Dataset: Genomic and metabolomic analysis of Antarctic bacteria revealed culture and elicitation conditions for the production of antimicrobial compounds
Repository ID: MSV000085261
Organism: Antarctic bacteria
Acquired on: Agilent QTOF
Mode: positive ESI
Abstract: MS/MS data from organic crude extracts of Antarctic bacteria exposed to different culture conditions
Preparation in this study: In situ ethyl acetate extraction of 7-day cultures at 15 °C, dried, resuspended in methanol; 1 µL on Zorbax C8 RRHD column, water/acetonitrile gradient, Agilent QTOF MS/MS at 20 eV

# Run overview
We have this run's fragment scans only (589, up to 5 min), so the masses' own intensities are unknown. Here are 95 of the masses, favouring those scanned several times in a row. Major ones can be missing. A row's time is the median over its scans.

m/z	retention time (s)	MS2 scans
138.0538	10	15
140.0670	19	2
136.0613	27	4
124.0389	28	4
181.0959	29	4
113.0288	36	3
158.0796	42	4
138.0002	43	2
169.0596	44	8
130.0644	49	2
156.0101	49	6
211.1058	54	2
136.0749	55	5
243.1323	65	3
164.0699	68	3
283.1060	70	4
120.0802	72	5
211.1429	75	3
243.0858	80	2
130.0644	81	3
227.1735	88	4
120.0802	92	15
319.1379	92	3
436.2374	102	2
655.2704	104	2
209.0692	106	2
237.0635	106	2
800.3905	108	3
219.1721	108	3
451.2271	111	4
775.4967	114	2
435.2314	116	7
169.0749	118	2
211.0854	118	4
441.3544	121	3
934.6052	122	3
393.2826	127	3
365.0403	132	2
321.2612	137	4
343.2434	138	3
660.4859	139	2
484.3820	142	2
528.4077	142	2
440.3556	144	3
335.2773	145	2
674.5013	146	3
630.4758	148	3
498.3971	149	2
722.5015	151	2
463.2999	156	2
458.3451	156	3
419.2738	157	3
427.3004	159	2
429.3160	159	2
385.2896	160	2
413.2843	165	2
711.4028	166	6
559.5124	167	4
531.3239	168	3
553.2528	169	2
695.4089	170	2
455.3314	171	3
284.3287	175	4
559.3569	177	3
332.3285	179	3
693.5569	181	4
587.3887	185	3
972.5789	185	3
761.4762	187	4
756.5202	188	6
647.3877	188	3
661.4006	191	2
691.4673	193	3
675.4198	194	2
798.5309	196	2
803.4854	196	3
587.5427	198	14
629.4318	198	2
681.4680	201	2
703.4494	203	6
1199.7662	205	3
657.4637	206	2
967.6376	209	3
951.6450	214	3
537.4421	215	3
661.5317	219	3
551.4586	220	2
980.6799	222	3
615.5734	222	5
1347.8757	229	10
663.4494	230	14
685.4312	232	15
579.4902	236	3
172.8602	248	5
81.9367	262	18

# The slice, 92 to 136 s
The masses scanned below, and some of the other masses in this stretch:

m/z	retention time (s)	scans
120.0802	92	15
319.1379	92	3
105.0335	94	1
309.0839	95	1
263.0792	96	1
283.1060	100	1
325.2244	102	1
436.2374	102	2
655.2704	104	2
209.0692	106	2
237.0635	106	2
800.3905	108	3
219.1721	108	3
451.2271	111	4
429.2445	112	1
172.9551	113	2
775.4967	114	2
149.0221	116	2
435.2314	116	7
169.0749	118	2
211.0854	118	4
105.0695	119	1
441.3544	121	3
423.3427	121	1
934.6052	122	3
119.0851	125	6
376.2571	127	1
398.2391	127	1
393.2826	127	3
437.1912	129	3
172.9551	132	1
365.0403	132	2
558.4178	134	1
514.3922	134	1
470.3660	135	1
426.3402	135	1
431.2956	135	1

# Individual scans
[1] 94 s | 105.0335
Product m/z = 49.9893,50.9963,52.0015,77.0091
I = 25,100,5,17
Tentative composition C7H5O+. A better scan would help confirm this. Much of the strong signal is not assigned to this ion.

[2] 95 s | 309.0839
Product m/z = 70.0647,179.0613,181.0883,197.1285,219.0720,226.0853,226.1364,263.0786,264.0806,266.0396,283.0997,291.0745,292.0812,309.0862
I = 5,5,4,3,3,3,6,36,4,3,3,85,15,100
C17H13N2O4+; most likely C17H12N2O4 as [M+H]+. No structure assigned. A better scan would help confirm this.
Assigned peaks: 179.0613 C12H7N2+ (loss of C5H6O4) | 263.0786 C16H11N2O2+ (loss of CH2O2) | 291.0745 C17H11N2O3+ (loss of H2O) | 309.0862 precursor
Possible structures for C17H12N2O4 [M+H]+ (probability): Flazin, O=C(O)c1cc2c([nH]c3ccccc32)c(-c2ccc(CO)o2)n1 34% | something else 66%

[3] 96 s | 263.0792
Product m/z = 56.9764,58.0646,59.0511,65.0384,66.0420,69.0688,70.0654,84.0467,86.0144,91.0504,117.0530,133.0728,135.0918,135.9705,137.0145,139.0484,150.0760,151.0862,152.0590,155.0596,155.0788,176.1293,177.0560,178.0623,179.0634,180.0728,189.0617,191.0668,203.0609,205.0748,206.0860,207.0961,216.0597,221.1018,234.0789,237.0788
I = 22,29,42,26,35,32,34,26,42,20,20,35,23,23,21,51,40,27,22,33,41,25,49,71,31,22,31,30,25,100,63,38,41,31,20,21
Tentative composition C14H12N2NaO2+. This ion alone may not settle the call.

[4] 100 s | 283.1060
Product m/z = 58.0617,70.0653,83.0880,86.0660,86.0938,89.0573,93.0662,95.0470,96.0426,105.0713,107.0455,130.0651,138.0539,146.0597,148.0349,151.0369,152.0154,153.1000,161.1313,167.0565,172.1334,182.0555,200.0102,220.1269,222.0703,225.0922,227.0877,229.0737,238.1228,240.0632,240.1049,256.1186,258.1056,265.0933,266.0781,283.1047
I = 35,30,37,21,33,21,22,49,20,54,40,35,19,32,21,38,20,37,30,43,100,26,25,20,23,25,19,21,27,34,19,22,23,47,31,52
Mass differences fit NH3 to 266.0781, 3 H2O to 229.0737. Small ions: 130.0651 C9H8N+, 70.0653 C4H8N+.

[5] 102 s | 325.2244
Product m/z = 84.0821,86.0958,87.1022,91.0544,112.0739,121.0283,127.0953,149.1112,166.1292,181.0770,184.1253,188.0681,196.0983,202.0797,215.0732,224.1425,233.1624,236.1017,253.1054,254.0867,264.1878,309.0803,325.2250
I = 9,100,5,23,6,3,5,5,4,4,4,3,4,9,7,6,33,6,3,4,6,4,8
[M]+ of C21H29N2O, probably Denatonium, CC[N+](CC)(CC(=O)Nc1c(C)cccc1C)Cc1ccccc1. Class: Carboxylic acids and derivatives.
Assigned peaks: 84.0821 C5H10N+ | 86.0958 C5H12N+ | 91.0544 C7H7+ benzyl/tropylium | 112.0739 C6H10NO+ | 181.0770 C12H9N2+ (loss of C9H20O) | 224.1425 C16H18N+ (loss of C5H11NO) | 233.1624 C14H21N2O+ (loss of C7H8) | 325.2250 precursor
Possible structures for C21H29N2O [M]+ (probability): Denatonium, CC[N+](CC)(CC(=O)Nc1c(C)cccc1C)Cc1ccccc1 85% | something else 15%

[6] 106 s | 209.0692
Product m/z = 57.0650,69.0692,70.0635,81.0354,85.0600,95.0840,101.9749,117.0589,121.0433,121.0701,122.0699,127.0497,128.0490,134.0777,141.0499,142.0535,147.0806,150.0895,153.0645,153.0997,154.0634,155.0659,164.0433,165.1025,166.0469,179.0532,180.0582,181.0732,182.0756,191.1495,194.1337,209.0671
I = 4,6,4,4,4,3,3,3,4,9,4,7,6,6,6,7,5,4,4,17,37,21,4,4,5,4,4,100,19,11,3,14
Tentative composition C13H9N2O+. A better scan would help confirm this.

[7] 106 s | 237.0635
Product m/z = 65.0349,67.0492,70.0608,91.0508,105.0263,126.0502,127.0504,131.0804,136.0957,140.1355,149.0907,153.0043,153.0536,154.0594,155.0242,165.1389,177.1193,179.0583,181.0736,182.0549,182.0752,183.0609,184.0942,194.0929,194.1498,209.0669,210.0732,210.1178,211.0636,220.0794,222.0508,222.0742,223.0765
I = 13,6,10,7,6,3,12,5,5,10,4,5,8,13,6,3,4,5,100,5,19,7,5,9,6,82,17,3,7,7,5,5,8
Composition C14H9N2O2+; not identified further. A better scan would help confirm this.

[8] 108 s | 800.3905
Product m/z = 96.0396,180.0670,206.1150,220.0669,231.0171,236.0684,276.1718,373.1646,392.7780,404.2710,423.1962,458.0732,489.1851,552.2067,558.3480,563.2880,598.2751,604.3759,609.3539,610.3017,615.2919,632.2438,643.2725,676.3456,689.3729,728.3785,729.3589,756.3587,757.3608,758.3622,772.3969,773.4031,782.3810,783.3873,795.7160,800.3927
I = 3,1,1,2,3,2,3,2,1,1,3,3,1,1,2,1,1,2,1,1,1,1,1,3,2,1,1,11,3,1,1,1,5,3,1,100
Mass differences fit H2O to 782.3810, CO to 772.3969.

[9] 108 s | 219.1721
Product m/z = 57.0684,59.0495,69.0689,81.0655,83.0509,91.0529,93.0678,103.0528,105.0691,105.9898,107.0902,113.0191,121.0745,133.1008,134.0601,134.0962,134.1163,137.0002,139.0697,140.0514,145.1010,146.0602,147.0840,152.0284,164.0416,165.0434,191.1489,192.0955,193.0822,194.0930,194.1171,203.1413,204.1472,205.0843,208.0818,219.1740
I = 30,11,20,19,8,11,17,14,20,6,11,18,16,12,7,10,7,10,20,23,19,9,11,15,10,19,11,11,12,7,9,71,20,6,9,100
Composition C15H23O+; not identified further. A better scan would help confirm this.

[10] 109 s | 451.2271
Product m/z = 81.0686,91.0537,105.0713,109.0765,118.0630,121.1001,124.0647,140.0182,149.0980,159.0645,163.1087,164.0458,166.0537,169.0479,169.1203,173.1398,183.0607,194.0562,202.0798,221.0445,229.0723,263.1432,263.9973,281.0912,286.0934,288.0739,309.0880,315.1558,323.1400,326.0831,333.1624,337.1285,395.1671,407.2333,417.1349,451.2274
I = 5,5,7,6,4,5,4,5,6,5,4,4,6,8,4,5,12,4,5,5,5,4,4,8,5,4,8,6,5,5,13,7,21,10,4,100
Composition C22H36NaO8+; not identified further. This ion alone may not settle the call.

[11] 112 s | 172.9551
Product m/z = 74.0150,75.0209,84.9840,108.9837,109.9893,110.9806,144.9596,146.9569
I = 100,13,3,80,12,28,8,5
Tentative composition C7H3Cl2O+.
Assigned peaks: 144.9596 C6H3Cl2+ (loss of CO)
Possible structures for C7H4Cl2O2 [M+H-H2O]+ (probability): 2,6-dichlorobenzoic acid, O=C(O)c1c(Cl)cccc1Cl 45% | something else 55%

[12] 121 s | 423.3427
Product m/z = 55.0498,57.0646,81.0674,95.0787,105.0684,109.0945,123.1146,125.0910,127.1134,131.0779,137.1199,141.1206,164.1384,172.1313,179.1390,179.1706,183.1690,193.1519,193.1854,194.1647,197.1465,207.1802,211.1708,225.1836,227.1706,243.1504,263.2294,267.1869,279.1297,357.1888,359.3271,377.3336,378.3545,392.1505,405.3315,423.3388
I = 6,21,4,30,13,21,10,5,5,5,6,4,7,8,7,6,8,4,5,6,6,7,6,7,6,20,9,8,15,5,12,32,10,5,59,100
Mass differences fit H2O to 405.3315, CH2O2 + H2O to 359.3271.

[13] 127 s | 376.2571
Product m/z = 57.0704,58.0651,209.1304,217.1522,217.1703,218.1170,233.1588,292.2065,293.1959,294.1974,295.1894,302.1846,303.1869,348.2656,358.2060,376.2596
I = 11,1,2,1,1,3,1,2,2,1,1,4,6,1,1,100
[M+H]+ of C21H33N3O3; best candidate, uncertain: CC(C)(C)C(=O)Nc1cc(NC(=O)C(C)(C)C)cc(NC(=O)C(C)(C)C)c1.
Assigned peaks: 57.0704 C4H9+ | 58.0651 C3H8N+ | 217.1522 C10H21N2O3+ (loss of C11H13N) | 217.1703 C14H21N2+ (loss of C7H13NO3) | 218.1170 C13H16NO2+ (loss of C8H18N2O) | 302.1846 C17H24N3O2+ (loss of C4H10O) | 348.2656 C20H34N3O2+ (loss of CO) | 376.2596 precursor
Possible structures for C21H33N3O3 [M+H]+ (probability): CC(C)(C)C(=O)Nc1cc(NC(=O)C(C)(C)C)cc(NC(=O)C(C)(C)C)c1 56% | something else 44%

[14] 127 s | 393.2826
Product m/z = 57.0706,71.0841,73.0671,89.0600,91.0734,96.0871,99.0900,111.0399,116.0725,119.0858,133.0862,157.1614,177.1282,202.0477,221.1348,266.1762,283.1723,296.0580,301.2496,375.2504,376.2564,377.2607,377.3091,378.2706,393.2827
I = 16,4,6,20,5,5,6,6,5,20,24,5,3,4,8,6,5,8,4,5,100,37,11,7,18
Appears at about the same time as scan 13, and together they fit one molecule, C21H33N3O3, as [M+H]+ there and [M+NH4]+ here. [M+NH4]+ of C21H33N3O3; best candidate, uncertain: CC(C)(C)C(=O)Nc1cc(NC(=O)C(C)(C)C)cc(NC(=O)C(C)(C)C)c1. Class: Benzene and substituted derivatives. A better scan would help confirm this.
Assigned peaks: 57.0706 C4H9+ | 71.0841 C5H11+ | 99.0900 C5H11N2+ | 119.0858 C9H11+ | 301.2496 C16H33N2O3+ (loss of C5H4N2) | 376.2564 C21H34N3O3+ (loss of NH3) | 393.2827 precursor
Possible structures for C21H33N3O3 [M+NH4]+ (probability): CC(C)(C)C(=O)Nc1cc(NC(=O)C(C)(C)C)cc(NC(=O)C(C)(C)C)c1 59% | N-[3,5-bis(2-methylbutanoylamino)phenyl]-2-methylbutanamide, CCC(C)C(=O)Nc1cc(NC(=O)C(C)CC)cc(NC(=O)C(C)CC)c1 4% | something else 37%

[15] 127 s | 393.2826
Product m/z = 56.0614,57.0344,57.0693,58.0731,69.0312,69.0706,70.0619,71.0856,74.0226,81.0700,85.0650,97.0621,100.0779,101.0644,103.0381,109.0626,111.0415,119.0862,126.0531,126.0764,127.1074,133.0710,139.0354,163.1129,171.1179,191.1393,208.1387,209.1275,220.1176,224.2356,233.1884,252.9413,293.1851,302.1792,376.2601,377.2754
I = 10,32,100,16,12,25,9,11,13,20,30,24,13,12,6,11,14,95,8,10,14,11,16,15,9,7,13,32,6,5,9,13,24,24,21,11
Comes out with scan 13, and together they fit one molecule, C21H33N3O3, as [M+H]+ there and [M+NH4]+ here. [M+NH4]+ of C21H33N3O3; best candidate, uncertain: CC(C)(C)C(=O)Nc1cc(NC(=O)C(C)(C)C)cc(NC(=O)C(C)(C)C)c1. A better scan would help confirm this.
Assigned peaks: 57.0344 C3H5O+ | 57.0693 C4H9+ | 69.0706 C5H9+ | 71.0856 C5H11+ | 74.0226 C2H4NO2+ | 81.0700 C6H9+ | 85.0650 C5H9O+ | 103.0381 C4H7O3+ | 119.0862 C9H11+ | 171.1179 C13H15+ | 191.1393 C8H19N2O3+ | 209.1275 C11H17N2O2+ (loss of C10H20N2O) | 224.2356 C15H30N+ (loss of C6H7N3O3) | 233.1884 C16H25O+ (loss of C5H12N4O2) | 293.1851 C16H25N2O3+ (loss of C5H12N2) | 376.2601 C21H34N3O3+ (loss of NH3)
Possible structures for C21H33N3O3 [M+NH4]+ (probability): CC(C)(C)C(=O)Nc1cc(NC(=O)C(C)(C)C)cc(NC(=O)C(C)(C)C)c1 59% | N-[3,5-bis(2-methylbutanoylamino)phenyl]-2-methylbutanamide, CCC(C)C(=O)Nc1cc(NC(=O)C(C)CC)cc(NC(=O)C(C)CC)c1 4% | something else 37%

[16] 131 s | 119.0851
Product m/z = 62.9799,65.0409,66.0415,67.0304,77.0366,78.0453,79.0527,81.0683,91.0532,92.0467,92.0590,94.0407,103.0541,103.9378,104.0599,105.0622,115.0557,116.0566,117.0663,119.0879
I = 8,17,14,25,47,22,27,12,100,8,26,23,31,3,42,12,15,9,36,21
Composition C9H11+; not identified further. A better scan would help confirm this. Much of the strong signal is not assigned to this ion.

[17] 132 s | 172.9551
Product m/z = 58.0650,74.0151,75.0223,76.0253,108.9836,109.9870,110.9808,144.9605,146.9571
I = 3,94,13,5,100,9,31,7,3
Tentative composition C7H3Cl2O+.
Assigned peaks: 144.9605 C6H3Cl2+ (loss of CO)
Possible structures for C7H4Cl2O2 [M+H-H2O]+ (probability): 2,6-dichlorobenzoic acid, O=C(O)c1c(Cl)cccc1Cl 45% | something else 55%

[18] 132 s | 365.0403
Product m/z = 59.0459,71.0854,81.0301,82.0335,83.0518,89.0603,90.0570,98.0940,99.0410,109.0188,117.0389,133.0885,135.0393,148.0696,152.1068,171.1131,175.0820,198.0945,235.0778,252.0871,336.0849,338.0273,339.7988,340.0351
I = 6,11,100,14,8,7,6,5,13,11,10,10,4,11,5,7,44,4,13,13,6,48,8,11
Mass differences fit HCN to 338.0273. Small ions: 89.0603 C4H9O2+, 71.0854 C5H11+. Ranked ion formulas (unconfirmed): C10H15N4O7P2+, score 0.16.

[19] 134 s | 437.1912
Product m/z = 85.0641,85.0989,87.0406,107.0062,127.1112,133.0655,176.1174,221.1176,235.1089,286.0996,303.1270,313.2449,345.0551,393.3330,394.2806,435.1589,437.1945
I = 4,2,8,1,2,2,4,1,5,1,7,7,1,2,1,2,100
Tentative composition C24H30NaO6+. This ion alone may not settle the call.

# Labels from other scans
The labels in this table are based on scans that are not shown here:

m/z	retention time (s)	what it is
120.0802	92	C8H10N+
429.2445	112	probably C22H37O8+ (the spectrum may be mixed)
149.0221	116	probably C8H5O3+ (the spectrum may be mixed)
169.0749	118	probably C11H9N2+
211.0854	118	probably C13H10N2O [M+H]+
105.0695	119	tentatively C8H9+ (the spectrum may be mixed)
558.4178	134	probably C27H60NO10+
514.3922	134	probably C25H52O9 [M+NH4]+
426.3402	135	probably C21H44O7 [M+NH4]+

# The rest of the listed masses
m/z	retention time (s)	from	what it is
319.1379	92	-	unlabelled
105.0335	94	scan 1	tentatively C7H5O+ (the spectrum may be mixed)
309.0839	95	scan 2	probably C17H12N2O4 [M+H]+
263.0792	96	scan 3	tentatively C14H12N2NaO2+
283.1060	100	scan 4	unlabelled
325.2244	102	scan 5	likely Denatonium, C21H29N2O [M]+, usually a lab contaminant
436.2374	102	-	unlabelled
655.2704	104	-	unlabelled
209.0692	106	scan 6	tentatively C13H9N2O+
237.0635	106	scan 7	probably C14H9N2O2+
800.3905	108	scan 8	unlabelled
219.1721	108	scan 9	probably C15H23O+
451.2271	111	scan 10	probably C22H36NaO8+
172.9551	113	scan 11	tentatively C7H3Cl2O+
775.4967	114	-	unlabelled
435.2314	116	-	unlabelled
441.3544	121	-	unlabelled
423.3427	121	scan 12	unlabelled
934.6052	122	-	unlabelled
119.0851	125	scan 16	probably C9H11+ (the spectrum may be mixed)
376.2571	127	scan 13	tentatively CC(C)(C)C(=O)Nc1cc(NC(=O)C(C)(C)C)cc(NC(=O)C(C)(C)C)c1, C21H33N3O3 [M+H]+, usually a lab contaminant
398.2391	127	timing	probably [M+Na]+ of the molecule that gives 376.2571 (C21H33N3O3), usually a lab contaminant
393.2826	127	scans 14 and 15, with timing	probably [M+NH4]+ of the molecule that gives 376.2571 (C21H33N3O3), usually a lab contaminant
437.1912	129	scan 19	tentatively C24H30NaO6+
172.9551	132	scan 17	tentatively C7H3Cl2O+
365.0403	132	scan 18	unlabelled
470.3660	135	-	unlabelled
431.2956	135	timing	probably [M+Na]+ of the molecule that gives 426.3402 (C21H44O7)

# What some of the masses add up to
- At 127 s, 3 masses probably come from one molecule, tentatively CC(C)(C)C(=O)Nc1cc(NC(=O)C(C)(C)C)cc(NC(=O)C(C)(C)C)c1 (C21H33N3O3), usually a lab contaminant: 376.2571 [M+H]+, 398.2391 [M+Na]+ and 393.2826 [M+NH4]+.
- At 135 s, 2 masses probably come from one molecule, C21H44O7: 426.3402 [M+NH4]+ and 431.2956 [M+Na]+.